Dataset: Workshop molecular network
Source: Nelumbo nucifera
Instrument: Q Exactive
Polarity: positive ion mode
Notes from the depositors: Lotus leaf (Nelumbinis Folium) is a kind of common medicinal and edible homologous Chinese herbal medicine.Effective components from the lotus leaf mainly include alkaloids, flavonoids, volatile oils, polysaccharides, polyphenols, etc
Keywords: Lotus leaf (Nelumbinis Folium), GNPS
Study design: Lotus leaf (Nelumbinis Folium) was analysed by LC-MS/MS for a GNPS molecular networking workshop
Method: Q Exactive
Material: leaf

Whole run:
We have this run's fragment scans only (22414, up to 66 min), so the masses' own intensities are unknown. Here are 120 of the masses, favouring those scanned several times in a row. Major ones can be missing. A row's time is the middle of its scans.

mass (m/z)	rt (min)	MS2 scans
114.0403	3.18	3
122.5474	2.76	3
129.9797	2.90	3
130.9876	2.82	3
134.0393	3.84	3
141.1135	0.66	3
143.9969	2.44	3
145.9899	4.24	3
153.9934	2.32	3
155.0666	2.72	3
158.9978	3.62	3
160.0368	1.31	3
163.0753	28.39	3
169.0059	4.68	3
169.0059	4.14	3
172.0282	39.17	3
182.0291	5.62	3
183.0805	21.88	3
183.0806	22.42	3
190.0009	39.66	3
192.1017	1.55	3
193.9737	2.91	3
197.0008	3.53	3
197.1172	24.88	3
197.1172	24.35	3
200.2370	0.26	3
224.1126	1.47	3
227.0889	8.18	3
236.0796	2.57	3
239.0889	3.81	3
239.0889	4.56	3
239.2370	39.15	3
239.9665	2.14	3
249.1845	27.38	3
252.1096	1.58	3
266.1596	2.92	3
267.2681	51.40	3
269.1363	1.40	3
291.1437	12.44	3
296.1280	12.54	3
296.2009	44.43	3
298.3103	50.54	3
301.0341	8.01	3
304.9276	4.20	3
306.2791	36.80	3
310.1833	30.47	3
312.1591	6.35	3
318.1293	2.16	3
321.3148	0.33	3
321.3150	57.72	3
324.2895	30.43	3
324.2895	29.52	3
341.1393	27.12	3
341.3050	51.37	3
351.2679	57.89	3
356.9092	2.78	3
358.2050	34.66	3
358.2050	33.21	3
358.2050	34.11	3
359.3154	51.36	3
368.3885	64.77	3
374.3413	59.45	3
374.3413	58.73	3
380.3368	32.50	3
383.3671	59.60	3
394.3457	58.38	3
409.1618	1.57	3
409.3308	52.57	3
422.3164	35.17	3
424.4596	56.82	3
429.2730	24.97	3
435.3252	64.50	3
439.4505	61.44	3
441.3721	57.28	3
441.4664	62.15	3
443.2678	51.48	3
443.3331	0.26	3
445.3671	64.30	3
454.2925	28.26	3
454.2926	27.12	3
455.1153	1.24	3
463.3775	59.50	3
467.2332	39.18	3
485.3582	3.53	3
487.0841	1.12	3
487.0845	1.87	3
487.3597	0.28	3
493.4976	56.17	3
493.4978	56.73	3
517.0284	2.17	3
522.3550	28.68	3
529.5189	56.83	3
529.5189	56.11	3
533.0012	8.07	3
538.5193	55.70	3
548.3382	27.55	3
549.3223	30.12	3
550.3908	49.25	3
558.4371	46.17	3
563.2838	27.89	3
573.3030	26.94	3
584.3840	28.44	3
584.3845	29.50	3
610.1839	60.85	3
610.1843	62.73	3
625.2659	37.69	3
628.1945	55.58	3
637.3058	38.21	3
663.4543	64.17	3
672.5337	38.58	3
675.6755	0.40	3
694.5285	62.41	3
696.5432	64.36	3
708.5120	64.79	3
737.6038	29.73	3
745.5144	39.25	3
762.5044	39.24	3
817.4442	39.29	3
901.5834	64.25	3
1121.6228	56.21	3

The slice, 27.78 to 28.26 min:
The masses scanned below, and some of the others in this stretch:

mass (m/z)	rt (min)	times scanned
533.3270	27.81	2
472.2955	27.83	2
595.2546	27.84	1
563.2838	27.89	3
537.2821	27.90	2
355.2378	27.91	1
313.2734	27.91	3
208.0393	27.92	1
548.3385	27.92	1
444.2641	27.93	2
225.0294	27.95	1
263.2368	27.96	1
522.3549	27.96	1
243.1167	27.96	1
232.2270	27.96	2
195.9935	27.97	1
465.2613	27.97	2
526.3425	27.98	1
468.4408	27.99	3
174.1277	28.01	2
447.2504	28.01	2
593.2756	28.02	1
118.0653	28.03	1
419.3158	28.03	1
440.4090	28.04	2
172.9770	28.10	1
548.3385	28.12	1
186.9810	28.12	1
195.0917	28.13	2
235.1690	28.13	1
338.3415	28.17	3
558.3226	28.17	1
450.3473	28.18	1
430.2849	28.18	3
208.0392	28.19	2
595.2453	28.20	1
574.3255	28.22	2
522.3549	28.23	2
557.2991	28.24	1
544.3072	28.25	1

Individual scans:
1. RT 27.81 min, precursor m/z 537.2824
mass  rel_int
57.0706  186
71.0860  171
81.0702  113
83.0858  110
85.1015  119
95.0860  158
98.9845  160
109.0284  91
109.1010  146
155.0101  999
Low-mass fragments fit 109.1010 C8H13+, 109.0284 C6H5O2+, 95.0860 C7H11+, 85.1015 C6H13+, 83.0858 C6H11+, 81.0702 C6H9+, 71.0860 C5H11+. Candidate ion formulas, none certain: C25H46O10P+, score 0.35; C30H42NaO7+, score 0.17. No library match.

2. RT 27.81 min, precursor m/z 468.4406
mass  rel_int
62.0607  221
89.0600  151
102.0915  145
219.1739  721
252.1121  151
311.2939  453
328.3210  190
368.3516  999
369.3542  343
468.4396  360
Likely formula C29H57NO3 ([M+H]+, ion C29H58NO3+).
Possible structures for C29H57NO3 [M+H]+ (probability): CCCCCCCCCCCCCCCCCC(=O)OCCN1C(C)(C)CC(O)CC1(C)C (0.20) | none of these (0.80)
Fragment ions: 62.0607 = C2H8NO+ | 102.0915 = C5H12NO+ | 219.1739 = C15H23O+ | 311.2939 = C20H39O2+ | 328.3210 = C20H42NO2+ | 368.3516 = C23H46NO2+ | 468.4396 = C29H58NO3+ (precursor)

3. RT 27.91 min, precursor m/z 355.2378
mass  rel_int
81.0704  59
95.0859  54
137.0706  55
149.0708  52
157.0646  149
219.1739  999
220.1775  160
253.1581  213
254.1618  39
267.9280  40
Best ion formula, uncertain: C22H31N2O2+. This spectrum alone may not be enough to confirm it.
Possible structures for C22H30N2O2 [M+H]+ (probability): 1-[(3,5-ditert-butyl-4-hydroxyphenyl)methyl]-3-phenylurea, CC(C)(C)c1cc(CNC(=O)Nc2ccccc2)cc(C(C)(C)C)c1O (0.20) | none of these (0.80)
Fragment ions: 81.0704 = C6H9+ | 95.0859 = C7H11+ | 137.0706 = C7H9N2O+ | 149.0708 = C8H9N2O+ | 157.0646 = C11H9O+ | 219.1739 = C15H23O+ | 253.1581 = C18H21O+

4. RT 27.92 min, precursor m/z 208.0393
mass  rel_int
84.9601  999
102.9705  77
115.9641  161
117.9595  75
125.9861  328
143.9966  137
Probably not a sample metabolite as such: calcium adduct ion, CaC7H10N3O2+.

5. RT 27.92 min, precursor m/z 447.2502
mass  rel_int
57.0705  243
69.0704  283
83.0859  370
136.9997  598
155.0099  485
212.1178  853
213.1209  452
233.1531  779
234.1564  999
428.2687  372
Low-mass fragments fit 83.0859 C6H11+, 69.0704 C5H9+. No confident formula. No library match.

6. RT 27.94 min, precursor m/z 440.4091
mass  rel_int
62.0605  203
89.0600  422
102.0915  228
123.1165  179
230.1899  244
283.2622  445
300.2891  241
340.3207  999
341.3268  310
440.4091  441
Likely formula C27H53NO3 ([M+H]+, ion C27H54NO3+).
Possible structures for C27H53NO3 [M+H]+ (probability): CCCCCCCCCCCCCCCC(=O)OCCN1C(C)(C)CC(O)CC1(C)C (in silico) (0.13) | none of these (0.87)
Fragment ions: 62.0605 = C2H8NO+ | 102.0915 = C5H12NO+ | 123.1165 = C9H15+ | 230.1899 = C16H24N+ | 300.2891 = C18H38NO2+ | 340.3207 = C21H42NO2+ | 440.4091 = C27H54NO3+ (precursor)

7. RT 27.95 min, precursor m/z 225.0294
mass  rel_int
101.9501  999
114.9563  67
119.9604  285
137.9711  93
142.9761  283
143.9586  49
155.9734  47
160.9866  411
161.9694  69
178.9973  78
Reads as inorganic or metal-containing ion.

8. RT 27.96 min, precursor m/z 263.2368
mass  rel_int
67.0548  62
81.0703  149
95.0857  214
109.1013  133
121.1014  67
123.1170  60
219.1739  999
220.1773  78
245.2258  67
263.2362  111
The ion is C18H31O+.
Fragment ions: 67.0548 = C5H7+ | 81.0703 = C6H9+ | 95.0857 = C7H11+ | 109.1013 = C8H13+ | 121.1014 = C9H13+ | 123.1170 = C9H15+ | 219.1739 = C15H23O+ | 245.2258 = C18H29+ | 263.2362 = C18H31O+ (precursor)

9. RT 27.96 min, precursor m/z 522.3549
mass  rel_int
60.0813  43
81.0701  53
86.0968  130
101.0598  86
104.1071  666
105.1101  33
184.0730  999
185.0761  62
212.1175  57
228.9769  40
[M+H]+ of LPC 18:1, C26H52NO7P (rule-based lipid annotation).
Fragment ions: 60.0813 = C3H10N+ | 81.0701 = C6H9+ | 86.0968 = C5H12N+ | 101.0598 = C5H9O2+ | 104.1071 = C5H14NO+ | 184.0730 = C5H15NO4P+

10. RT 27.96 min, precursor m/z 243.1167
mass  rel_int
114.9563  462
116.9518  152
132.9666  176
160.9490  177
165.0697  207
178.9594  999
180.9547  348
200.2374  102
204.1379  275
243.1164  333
The ion is C19H15+. A better scan would help confirm this. Some main peaks are unassigned, so the spectrum may be mixed.

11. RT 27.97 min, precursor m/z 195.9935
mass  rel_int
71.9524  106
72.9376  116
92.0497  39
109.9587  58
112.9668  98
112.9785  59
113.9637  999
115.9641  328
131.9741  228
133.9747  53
Reads as inorganic or metal-containing ion.

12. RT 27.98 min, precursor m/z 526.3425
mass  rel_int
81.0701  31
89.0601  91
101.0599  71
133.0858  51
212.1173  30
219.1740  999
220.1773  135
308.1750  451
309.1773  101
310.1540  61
Low-mass fragments fit 133.0858 C6H13O3+, 101.0599 C5H9O2+, 89.0601 C4H9O2+. No confident formula. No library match.

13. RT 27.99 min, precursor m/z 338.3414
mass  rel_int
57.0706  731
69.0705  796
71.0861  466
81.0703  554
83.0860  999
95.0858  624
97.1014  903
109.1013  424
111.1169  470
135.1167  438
Probably FA 22:1 amide, C22H43NO, as [M+H]+.
Fragment ions: 57.0706 = C4H9+ | 69.0705 = C5H9+ | 71.0861 = C5H11+ | 81.0703 = C6H9+ | 83.0860 = C6H11+ | 95.0858 = C7H11+ | 97.1014 = C7H13+ | 109.1013 = C8H13+ | 111.1169 = C8H15+ | 135.1167 = C10H15+

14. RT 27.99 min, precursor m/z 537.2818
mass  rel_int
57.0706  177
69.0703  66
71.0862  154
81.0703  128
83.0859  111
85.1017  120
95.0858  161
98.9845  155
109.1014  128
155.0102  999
Low-mass fragments fit 109.1014 C8H13+, 95.0858 C7H11+, 85.1017 C6H13+, 83.0859 C6H11+, 81.0703 C6H9+, 69.0703 C5H9+. Candidate ion formulas, none certain: C25H46O10P+, score 0.28; C30H42NaO7+, score 0.14. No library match.

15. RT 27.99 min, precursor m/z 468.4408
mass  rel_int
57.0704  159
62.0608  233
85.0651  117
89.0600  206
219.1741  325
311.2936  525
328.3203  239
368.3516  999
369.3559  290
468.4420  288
Likely formula C29H57NO3 ([M+H]+, ion C29H58NO3+).
Possible structures for C29H57NO3 [M+H]+ (probability): CCCCCCCCCCCCCCCCCC(=O)OCCN1C(C)(C)CC(O)CC1(C)C (0.26) | none of these (0.74)
Fragment ions: 57.0704 = C4H9+ | 62.0608 = C2H8NO+ | 85.0651 = C5H9O+ | 219.1741 = C15H23O+ | 368.3516 = C23H46NO2+ | 468.4420 = C29H58NO3+ (precursor)

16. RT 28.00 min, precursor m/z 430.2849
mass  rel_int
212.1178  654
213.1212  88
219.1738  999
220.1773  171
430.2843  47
Best ion formula, uncertain: C28H36N3O+.
Possible structures for C28H35N3O [M+H]+ (probability): CC(C)(C)c1cc(CNC(=Nc2ccccc2)Nc2ccccc2)cc(C(C)(C)C)c1O (in silico) (0.13) | none of these (0.87)
Fragment ions: 212.1178 = C13H14N3+ | 219.1738 = C15H23O+ | 430.2843 = C28H36N3O+ (precursor)

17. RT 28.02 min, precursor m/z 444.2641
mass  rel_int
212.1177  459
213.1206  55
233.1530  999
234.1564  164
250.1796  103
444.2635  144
No confident formula. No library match.

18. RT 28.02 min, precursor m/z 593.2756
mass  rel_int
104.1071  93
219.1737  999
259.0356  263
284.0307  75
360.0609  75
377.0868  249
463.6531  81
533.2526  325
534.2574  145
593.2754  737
Low-mass fragments fit 104.1071 C5H14NO+. No confident formula. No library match.

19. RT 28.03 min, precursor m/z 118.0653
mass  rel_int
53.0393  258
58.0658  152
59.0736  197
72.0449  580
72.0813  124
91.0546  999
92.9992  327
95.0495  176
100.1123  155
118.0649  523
The ion is C8H8N+.

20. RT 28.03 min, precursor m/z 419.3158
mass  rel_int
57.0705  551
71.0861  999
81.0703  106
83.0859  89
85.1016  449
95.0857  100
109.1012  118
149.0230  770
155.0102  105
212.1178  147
[M+H]+ of C26H42O4; a weak lead is Diisononyl phthalate, CC(C)CCCCCCOC(=O)c1ccccc1C(=O)OCCCCCCC(C)C or something close to it.
Fragment ions: 57.0705 = C4H9+ | 71.0861 = C5H11+ | 81.0703 = C6H9+ | 83.0859 = C6H11+ | 85.1016 = C6H13+ | 95.0857 = C7H11+ | 109.1012 = C8H13+ | 149.0230 = C8H5O3+

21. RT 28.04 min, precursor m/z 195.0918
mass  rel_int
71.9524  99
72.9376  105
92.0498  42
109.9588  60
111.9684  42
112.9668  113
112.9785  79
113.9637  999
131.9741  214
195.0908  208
Reads as inorganic or metal-containing ion.

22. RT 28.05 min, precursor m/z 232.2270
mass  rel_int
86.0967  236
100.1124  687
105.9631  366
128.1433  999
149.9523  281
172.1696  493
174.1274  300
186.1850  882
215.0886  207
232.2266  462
Best ion formula, uncertain: C13H30NO2+.
Fragment ions: 86.0967 = C5H12N+ | 100.1124 = C6H14N+ | 128.1433 = C8H18N+ | 172.1696 = C10H22NO+ | 186.1850 = C11H24NO+ | 232.2266 = C13H30NO2+ (precursor)

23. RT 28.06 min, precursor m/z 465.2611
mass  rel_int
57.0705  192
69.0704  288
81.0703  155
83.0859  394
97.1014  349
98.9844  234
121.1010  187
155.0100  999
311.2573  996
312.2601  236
A weak lead: LPG 16:1, C22H43O9P, [M+H-H2O]+.
Fragment ions: 57.0705 = C4H9+ | 69.0704 = C5H9+ | 81.0703 = C6H9+ | 83.0859 = C6H11+ | 97.1014 = C7H13+ | 98.9844 = H4O4P+ | 121.1010 = C9H13+ | 155.0100 = C3H8O5P+

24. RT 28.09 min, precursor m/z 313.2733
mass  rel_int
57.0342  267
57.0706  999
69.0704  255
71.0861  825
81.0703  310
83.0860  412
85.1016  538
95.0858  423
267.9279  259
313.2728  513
Probably MG 16:0, C19H38O4, as [M+H-H2O]+.
Fragment ions: 57.0342 = C3H5O+ | 57.0706 = C4H9+ | 69.0704 = C5H9+ | 71.0861 = C5H11+ | 81.0703 = C6H9+ | 83.0860 = C6H11+ | 85.1016 = C6H13+ | 95.0858 = C7H11+ | 313.2728 = C19H37O3+ (precursor)

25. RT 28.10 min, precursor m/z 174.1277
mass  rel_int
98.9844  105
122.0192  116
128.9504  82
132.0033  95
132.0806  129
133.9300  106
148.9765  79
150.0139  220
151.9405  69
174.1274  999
Best ion formula, uncertain: C12H16N+. This spectrum alone may not be enough to confirm it.

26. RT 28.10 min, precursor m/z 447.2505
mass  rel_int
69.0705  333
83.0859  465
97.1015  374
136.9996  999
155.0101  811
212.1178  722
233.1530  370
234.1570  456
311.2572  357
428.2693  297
Low-mass fragments fit 97.1015 C7H13+, 83.0859 C6H11+. No confident formula. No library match.

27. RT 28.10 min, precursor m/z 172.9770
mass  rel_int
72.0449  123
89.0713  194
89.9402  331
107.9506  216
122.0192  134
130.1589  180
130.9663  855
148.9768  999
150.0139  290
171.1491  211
Reads as inorganic or metal-containing ion.

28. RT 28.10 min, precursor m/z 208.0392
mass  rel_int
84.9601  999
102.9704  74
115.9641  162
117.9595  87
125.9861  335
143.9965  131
Probably not a sample metabolite as such: calcium adduct ion, CaC7H10N3O2+.

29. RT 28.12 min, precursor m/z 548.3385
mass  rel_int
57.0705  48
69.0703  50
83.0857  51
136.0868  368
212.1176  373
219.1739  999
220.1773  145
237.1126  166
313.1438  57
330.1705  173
Low-mass fragments fit 136.0868 C7H10N3+, 83.0857 C6H11+, 69.0703 C5H9+. No confident formula. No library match.

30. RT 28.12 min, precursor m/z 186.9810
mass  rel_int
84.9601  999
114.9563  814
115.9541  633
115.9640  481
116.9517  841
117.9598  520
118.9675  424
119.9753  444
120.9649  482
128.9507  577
Reads as inorganic or metal-containing ion.

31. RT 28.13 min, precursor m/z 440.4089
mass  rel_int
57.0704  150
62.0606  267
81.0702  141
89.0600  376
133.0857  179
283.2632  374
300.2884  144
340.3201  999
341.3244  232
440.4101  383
Likely formula C27H53NO3 ([M+H]+, ion C27H54NO3+).
Possible structures for C27H53NO3 [M+H]+ (probability): CCCCCCCCCCCCCCCC(=O)OCCN1C(C)(C)CC(O)CC1(C)C (in silico) (0.13) | none of these (0.87)
Fragment ions: 57.0704 = C4H9+ | 62.0606 = C2H8NO+ | 81.0702 = C6H9+ | 283.2632 = C18H35O2+ | 440.4101 = C27H54NO3+ (precursor)

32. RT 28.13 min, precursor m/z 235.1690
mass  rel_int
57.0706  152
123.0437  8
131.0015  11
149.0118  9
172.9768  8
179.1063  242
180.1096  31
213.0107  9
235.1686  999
[M+H]+ of C15H22O2; a weak lead is 3,5-Ditert-butyl-4-hydroxybenzaldehyde, CC(C)(C)c1cc(C=O)cc(C(C)(C)C)c1O or something close to it.
Possible structures for C15H22O2 [M+H]+ (probability): 3,5-Ditert-butyl-4-hydroxybenzaldehyde, CC(C)(C)c1cc(C=O)cc(C(C)(C)C)c1O (0.43) | 3,5-Di-tert-butylsalicylaldehyde, CC(C)(C)c1cc(C=O)c(O)c(C(C)(C)C)c1 (0.06) | none of these (0.51)
Fragment ions: 57.0706 = C4H9+ | 179.1063 = C11H15O2+ | 235.1686 = C15H23O2+ (precursor)

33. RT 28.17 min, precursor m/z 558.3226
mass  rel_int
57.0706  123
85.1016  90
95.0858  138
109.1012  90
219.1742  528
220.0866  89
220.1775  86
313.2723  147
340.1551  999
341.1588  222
Low-mass fragments fit 109.1012 C8H13+, 95.0858 C7H11+, 85.1016 C6H13+. No confident formula. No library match.

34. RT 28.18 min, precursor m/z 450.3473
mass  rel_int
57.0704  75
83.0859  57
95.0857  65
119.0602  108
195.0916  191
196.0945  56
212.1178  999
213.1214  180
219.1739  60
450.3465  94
The ion is C29H44N3O+.
Fragment ions: 57.0704 = C4H9+ | 83.0859 = C6H11+ | 95.0857 = C7H11+ | 119.0602 = C7H7N2+ | 195.0916 = C13H11N2+ | 212.1178 = C13H14N3+ | 219.1739 = C15H23O+ | 450.3465 = C29H44N3O+ (precursor)

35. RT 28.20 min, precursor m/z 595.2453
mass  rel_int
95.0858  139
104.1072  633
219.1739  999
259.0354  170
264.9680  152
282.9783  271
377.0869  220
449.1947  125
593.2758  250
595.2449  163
Low-mass fragments fit 104.1072 C5H14NO+, 95.0858 C7H11+. Commonly read as 104.1072 (choline), though other structures fit. No confident formula. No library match.

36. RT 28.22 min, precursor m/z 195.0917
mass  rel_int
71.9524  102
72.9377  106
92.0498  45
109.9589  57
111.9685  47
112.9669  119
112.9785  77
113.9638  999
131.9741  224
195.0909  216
Reads as inorganic or metal-containing ion.

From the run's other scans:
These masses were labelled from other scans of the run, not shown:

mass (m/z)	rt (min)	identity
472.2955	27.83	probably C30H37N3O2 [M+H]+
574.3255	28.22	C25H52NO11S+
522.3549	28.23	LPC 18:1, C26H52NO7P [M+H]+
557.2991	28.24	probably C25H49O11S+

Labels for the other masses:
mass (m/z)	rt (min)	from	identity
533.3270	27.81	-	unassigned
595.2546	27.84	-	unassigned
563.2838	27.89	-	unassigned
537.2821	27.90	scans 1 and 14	unassigned
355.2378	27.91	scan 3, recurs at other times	tentatively C22H31N2O2+ (perhaps background, or a peak's tail)
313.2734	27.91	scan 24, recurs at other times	likely MG 16:0, C19H38O4 [M+H-H2O]+ (perhaps background, or a peak's tail)
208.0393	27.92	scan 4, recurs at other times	probably a calcium adduct ion (perhaps background, or a peak's tail)
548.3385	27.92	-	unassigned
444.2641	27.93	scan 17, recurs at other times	unassigned (perhaps background, or a peak's tail)
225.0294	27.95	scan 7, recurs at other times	probably an inorganic or metal-containing ion (perhaps background, or a peak's tail)
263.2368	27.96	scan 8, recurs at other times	C18H31O+ (perhaps background, or a peak's tail)
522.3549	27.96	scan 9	LPC 18:1, C26H52NO7P [M+H]+
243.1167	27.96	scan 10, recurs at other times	probably C19H15+ (the spectrum may be mixed) (perhaps background, or a peak's tail)
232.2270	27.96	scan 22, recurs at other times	tentatively C13H30NO2+ (perhaps background, or a peak's tail)
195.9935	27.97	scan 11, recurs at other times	probably an inorganic or metal-containing ion (perhaps background, or a peak's tail)
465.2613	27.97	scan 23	tentatively LPG 16:1, C22H43O9P [M+H-H2O]+
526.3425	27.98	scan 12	unassigned
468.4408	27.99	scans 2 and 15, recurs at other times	probably C29H57NO3 [M+H]+ (perhaps background, or a peak's tail)
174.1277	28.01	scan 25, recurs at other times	tentatively C12H16N+ (perhaps background, or a peak's tail)
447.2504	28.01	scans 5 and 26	unassigned
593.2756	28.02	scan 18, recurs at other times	unassigned (perhaps background, or a peak's tail)
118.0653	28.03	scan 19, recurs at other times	probably C8H8N+ (perhaps background, or a peak's tail)
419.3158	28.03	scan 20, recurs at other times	tentatively Diisononyl phthalate or an isomer, C26H42O4 [M+H]+, usually a lab contaminant (perhaps background, or a peak's tail)
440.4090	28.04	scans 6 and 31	probably C27H53NO3 [M+H]+
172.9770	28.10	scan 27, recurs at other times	probably an inorganic or metal-containing ion (perhaps background, or a peak's tail)
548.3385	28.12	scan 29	unassigned
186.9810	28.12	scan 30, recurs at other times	probably an inorganic or metal-containing ion (perhaps background, or a peak's tail)
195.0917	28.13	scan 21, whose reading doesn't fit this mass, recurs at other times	unassigned (perhaps background, or a peak's tail)
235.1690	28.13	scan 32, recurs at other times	tentatively 3,5-Ditert-butyl-4-hydroxybenzaldehyde or an isomer, C15H22O2 [M+H]+, usually a lab contaminant (perhaps background, or a peak's tail)
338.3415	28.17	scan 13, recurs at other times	likely FA 22:1 amide, C22H43NO [M+H]+, usually a lab contaminant (perhaps background, or a peak's tail)
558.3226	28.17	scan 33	unassigned
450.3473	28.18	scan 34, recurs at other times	C29H44N3O+ (perhaps background, or a peak's tail)
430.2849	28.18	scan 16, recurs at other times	tentatively C28H36N3O+ (perhaps background, or a peak's tail)
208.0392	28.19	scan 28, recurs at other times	probably a calcium adduct ion (perhaps background, or a peak's tail)
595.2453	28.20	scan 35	unassigned
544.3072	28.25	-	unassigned